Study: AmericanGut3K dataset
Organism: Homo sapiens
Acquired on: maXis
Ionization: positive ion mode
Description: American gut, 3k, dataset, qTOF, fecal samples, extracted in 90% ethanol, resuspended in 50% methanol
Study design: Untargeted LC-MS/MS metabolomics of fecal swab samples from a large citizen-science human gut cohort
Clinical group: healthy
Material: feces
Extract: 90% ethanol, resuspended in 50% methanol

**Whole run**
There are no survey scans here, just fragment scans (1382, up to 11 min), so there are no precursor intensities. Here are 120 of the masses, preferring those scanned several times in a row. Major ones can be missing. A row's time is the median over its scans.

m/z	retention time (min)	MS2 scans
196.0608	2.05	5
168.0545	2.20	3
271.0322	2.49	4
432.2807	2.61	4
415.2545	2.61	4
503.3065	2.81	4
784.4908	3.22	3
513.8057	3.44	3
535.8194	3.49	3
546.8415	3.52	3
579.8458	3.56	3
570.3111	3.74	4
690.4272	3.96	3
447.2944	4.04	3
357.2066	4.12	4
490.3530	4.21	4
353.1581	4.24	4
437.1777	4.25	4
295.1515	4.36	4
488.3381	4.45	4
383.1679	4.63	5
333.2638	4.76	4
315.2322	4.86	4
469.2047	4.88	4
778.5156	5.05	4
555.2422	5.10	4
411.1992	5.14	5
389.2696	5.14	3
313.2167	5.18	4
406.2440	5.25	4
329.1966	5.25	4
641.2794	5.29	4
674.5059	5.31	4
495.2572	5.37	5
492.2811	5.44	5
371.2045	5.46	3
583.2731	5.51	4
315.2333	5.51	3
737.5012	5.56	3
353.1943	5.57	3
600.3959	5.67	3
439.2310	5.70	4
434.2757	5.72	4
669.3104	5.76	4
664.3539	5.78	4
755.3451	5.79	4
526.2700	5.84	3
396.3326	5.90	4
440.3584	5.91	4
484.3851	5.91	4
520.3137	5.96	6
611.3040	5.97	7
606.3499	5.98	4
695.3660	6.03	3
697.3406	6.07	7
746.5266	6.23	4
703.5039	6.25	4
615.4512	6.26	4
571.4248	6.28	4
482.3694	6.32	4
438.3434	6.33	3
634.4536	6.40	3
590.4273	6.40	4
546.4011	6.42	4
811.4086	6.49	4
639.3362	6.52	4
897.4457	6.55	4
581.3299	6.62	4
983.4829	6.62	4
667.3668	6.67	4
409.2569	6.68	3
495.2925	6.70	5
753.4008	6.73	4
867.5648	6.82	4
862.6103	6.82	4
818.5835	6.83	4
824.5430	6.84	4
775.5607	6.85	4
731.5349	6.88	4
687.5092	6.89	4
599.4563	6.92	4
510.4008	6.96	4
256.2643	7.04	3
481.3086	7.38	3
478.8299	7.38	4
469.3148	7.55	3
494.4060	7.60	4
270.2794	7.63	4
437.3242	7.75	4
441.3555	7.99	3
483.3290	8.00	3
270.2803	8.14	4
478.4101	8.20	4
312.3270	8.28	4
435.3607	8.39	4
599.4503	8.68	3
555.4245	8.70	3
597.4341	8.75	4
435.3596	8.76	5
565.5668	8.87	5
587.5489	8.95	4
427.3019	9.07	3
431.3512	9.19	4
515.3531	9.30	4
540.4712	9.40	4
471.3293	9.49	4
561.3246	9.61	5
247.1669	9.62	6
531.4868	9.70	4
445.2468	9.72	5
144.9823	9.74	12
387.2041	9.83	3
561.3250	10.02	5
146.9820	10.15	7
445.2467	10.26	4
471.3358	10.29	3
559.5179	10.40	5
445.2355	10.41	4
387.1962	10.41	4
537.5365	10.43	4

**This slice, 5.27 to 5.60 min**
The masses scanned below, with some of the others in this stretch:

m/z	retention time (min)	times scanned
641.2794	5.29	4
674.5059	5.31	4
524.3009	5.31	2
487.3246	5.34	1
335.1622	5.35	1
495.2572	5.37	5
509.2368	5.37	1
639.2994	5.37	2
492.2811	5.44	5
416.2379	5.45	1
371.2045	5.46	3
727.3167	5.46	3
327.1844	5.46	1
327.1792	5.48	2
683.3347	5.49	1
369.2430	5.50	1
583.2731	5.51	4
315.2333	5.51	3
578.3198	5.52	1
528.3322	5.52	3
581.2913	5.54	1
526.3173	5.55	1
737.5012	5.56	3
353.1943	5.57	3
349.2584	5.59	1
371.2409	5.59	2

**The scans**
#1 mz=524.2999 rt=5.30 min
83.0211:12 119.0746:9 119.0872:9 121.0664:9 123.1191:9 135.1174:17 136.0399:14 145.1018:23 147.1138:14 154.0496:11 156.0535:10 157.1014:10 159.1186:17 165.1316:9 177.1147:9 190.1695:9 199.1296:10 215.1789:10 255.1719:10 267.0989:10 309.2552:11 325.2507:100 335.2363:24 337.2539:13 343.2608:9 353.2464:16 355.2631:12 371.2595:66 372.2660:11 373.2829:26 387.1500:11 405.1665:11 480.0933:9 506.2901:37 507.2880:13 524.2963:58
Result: Ion formula probably C31H42NO6+.
Possible structures for C31H41NO6 [M+H]+ (probability): 14% CC12CCC3C(CCC4(O)CC(O)CCC34C=NCCc3ccc(O)cc3)C1(O)CCC2C1=CC(=O)OC1 | 86% other
Peaks: 524.2963: C31H42NO6+ (precursor) | 506.2901: C31H40NO5+ (H2O lost) | 372.2660: C27H34N+ | 355.2631: C24H35O2+ | 353.2464: C24H33O2+ | 343.2608: C23H35O2+ | 337.2539: C24H33O+ | 335.2363: C24H31O+ | 325.2507: C23H33O+ | 309.2552: C23H33+ | 215.1789: C16H23+ | 157.1014: C12H13+ | 154.0496: C7H8NO3+ | 145.1018: C11H13+ | 136.0399: C7H6NO2+ | 135.1174: C10H15+

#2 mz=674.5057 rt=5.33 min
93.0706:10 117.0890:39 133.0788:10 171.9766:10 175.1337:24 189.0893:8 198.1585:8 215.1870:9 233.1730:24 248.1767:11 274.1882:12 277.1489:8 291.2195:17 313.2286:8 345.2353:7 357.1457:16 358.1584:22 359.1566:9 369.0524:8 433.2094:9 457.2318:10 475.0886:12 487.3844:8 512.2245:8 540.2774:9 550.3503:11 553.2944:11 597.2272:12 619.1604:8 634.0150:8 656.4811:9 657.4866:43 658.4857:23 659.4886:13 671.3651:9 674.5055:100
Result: Ion formula C33H72NO12+; adduct and structure open. This scan alone may not settle the call.

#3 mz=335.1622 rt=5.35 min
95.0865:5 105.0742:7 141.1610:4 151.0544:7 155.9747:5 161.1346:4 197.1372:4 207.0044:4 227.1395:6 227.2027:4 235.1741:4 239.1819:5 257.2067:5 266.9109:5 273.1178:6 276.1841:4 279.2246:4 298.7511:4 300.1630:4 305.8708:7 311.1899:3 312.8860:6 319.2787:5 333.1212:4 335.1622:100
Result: [M+Na]+ of C20H24O3; best candidate, uncertain: trenbolone acetate, CC(=O)OC1CCC2C3CCC4=CC(=O)CCC4=C3C=CC12C.

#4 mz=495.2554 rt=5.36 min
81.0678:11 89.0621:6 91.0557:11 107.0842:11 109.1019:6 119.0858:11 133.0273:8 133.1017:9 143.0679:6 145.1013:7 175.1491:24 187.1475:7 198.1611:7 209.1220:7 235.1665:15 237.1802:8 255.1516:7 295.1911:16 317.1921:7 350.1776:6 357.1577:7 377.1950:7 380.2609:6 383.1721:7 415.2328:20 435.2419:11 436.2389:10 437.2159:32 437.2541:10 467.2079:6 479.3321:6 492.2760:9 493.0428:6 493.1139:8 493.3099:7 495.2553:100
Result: Ion formula probably C24H40NaO9+. This scan alone may not settle the call.

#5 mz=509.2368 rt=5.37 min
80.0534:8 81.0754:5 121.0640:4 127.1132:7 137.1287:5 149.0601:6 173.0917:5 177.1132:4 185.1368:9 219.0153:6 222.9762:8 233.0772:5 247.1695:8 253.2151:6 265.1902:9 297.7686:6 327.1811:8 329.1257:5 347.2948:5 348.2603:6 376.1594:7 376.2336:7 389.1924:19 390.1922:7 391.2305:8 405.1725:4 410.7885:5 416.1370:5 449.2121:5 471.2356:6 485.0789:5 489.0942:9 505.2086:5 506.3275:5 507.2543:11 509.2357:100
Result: Ion formula probably C24H38NaO10+. This scan alone may not settle the call.

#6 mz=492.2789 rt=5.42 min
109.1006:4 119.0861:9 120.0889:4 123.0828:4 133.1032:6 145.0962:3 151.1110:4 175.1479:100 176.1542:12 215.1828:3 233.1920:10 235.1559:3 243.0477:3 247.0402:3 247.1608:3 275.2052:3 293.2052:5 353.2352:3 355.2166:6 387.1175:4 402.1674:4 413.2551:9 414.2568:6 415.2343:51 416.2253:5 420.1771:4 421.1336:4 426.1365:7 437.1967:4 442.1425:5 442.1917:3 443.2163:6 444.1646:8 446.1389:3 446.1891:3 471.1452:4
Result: Ion formula probably C23H42NO10+. This scan alone may not settle the call.
Peaks: 416.2253: C20H34NO8+ (C3H8O2 lost) | 415.2343: C21H35O8+ (C2H7NO2 lost) | 413.2551: C22H37O7+ (CH5NO3 lost) | 175.1479: C13H19+ | 151.1110: C10H15O+ | 119.0861: C9H11+

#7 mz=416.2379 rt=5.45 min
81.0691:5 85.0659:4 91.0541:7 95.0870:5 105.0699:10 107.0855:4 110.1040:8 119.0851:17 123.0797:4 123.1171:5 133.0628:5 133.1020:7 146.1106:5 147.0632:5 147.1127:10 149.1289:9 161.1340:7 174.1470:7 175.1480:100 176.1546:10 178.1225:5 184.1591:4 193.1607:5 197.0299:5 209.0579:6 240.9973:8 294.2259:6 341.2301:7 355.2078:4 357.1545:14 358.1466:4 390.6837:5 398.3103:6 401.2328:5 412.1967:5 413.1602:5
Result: C23H34N3O2S+; most likely C23H33N3O2S as [M+H]+. No structure assigned. This scan alone may not settle the call.
Possible structures for C23H33N3O2S [M+H]+ (probability): 11% Cc1cc(C(C)(C)C)cc(C)c1CN1CCN(c2ccc(S(N)(=O)=O)cc2)CC1 | 89% other
Peaks: 178.1225: C11H16NO+ | 176.1546: C13H20+• | 175.1480: C13H19+ | 149.1289: C6H17N2O2+ | 147.1127: C6H15N2O2+ | 123.1171: C9H15+ | 123.0797: C8H11O+ | 119.0851: C9H11+ | 107.0855: C8H11+ | 105.0699: C8H9+ | 91.0541: C7H7+ | 81.0691: C6H9+

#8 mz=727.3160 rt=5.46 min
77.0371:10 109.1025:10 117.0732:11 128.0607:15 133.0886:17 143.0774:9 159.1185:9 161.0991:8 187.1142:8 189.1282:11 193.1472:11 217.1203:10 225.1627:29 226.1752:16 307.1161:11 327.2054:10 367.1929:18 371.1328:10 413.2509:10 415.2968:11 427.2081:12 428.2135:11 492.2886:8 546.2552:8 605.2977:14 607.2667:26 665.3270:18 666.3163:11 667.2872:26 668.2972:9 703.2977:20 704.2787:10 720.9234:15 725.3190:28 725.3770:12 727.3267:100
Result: Ion formula probably C33H52NaO16+. This ion alone may not settle the call.

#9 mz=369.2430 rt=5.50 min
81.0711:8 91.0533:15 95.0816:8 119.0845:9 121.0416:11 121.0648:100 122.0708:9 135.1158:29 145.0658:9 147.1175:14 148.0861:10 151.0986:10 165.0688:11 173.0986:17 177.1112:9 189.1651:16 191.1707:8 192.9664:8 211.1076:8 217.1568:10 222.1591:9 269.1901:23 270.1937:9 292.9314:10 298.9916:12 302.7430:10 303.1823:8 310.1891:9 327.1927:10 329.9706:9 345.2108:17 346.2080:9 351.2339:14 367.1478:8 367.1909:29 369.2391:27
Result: Ion formula probably C24H33O3+.
Possible structures for C24H32O3 [M+H]+ (probability): 12% CCC=CCOC1CC2C(CCC3(C)C(=O)CCC23)C2(C)C=CC(=O)C=C12 | 9% C=CCC1CC2=CC(=O)C=CC2(C)C2CCC3(C)C(OC(C)=O)CCC3C12 | 5% CC12C=CC(=O)C=C1CCC1C2CCC2(C)C(OC3=CCCC3O)CCC12 (in silico) | 3% CC(C=CC(=O)O)C1CCC2C3CCC4=CC(=O)C=CC4(C)C3CCC12C | 71% other
Peaks: 369.2391: C24H33O3+ (precursor) | 327.1927: C21H27O3+ (C3H6 lost) | 269.1901: C19H25O+ | 165.0688: C13H9+ | 147.1175: C11H15+ | 135.1158: C10H15+ | 121.0648: C8H9O+ | 119.0845: C9H11+ | 91.0533: C7H7+

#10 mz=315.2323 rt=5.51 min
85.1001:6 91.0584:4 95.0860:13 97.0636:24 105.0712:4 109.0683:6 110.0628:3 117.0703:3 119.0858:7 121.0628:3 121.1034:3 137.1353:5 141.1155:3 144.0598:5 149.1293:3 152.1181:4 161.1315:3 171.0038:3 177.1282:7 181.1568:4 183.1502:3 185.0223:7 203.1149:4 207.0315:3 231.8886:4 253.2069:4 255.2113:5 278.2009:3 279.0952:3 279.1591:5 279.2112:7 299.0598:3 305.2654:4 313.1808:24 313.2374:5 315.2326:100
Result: Ion formula C21H31O2+; adduct and structure open.

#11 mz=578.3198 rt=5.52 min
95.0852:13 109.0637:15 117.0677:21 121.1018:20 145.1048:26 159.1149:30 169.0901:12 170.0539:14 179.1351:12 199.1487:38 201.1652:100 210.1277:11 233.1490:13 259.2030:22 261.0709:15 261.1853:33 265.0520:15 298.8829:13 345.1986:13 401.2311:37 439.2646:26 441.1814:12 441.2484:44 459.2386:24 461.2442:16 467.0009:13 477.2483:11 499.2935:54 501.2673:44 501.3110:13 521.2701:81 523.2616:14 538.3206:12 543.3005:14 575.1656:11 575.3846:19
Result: Ion formula probably C27H48NO12+. This scan alone may not settle the call.

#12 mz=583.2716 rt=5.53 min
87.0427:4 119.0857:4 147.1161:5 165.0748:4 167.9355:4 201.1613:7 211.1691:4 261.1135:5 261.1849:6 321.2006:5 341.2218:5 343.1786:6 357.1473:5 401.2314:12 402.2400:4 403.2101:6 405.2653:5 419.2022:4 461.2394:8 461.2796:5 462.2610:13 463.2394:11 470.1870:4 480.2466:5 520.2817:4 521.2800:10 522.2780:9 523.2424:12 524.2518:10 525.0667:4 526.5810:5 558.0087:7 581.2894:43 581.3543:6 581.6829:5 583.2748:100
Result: Ion formula probably C27H44NaO12+. This scan alone may not settle the call.

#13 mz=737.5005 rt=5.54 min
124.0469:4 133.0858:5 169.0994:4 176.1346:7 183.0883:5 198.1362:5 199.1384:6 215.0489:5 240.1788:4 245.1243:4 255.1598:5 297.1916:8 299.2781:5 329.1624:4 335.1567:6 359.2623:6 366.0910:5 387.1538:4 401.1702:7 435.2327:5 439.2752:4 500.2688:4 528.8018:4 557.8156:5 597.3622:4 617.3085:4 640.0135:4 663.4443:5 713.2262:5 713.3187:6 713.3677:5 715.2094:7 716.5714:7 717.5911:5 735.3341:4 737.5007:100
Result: Ion formula C36H74NaO13+; adduct and structure open. This ion alone may not settle the call.

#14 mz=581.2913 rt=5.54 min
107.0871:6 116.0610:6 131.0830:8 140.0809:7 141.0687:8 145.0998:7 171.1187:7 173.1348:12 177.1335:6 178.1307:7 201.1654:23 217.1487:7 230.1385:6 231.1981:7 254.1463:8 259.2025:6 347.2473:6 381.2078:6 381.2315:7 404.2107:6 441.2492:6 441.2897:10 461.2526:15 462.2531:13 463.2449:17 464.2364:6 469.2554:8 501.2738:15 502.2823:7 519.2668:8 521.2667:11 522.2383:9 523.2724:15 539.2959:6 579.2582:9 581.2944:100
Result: Ion formula probably C30H45O11+. This scan alone may not settle the call.

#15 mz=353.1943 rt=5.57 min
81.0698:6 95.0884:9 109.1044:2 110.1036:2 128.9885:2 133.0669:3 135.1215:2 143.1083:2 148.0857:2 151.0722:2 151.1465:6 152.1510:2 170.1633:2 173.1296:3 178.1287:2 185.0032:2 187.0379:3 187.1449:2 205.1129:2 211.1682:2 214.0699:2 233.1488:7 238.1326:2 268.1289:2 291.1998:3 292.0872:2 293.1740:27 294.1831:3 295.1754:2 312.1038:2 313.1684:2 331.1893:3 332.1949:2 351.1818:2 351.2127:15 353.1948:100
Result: Ion formula probably C17H30NaO6+. This scan alone may not settle the call.

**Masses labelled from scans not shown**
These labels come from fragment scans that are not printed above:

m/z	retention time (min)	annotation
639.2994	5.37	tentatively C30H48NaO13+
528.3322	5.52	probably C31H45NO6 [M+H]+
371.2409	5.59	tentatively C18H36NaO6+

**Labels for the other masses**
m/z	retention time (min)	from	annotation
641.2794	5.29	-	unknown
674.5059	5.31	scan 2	probably C33H72NO12+
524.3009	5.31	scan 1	tentatively C31H42NO6+
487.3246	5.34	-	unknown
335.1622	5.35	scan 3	tentatively trenbolone acetate, C20H24O3 [M+Na]+
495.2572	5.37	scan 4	tentatively C24H40NaO9+
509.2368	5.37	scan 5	tentatively C24H38NaO10+
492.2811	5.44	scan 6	tentatively C23H42NO10+
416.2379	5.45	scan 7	probably C23H33N3O2S [M+H]+
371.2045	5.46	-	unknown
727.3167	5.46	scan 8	tentatively C33H52NaO16+
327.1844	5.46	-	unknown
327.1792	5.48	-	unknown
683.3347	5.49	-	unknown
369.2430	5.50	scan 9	tentatively C24H33O3+
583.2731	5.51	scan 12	tentatively C27H44NaO12+
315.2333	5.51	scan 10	probably C21H31O2+
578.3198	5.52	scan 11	tentatively C27H48NO12+
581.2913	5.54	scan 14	tentatively C30H45O11+
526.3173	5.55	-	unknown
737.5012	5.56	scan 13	probably C36H74NaO13+
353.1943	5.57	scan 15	tentatively C17H30NaO6+
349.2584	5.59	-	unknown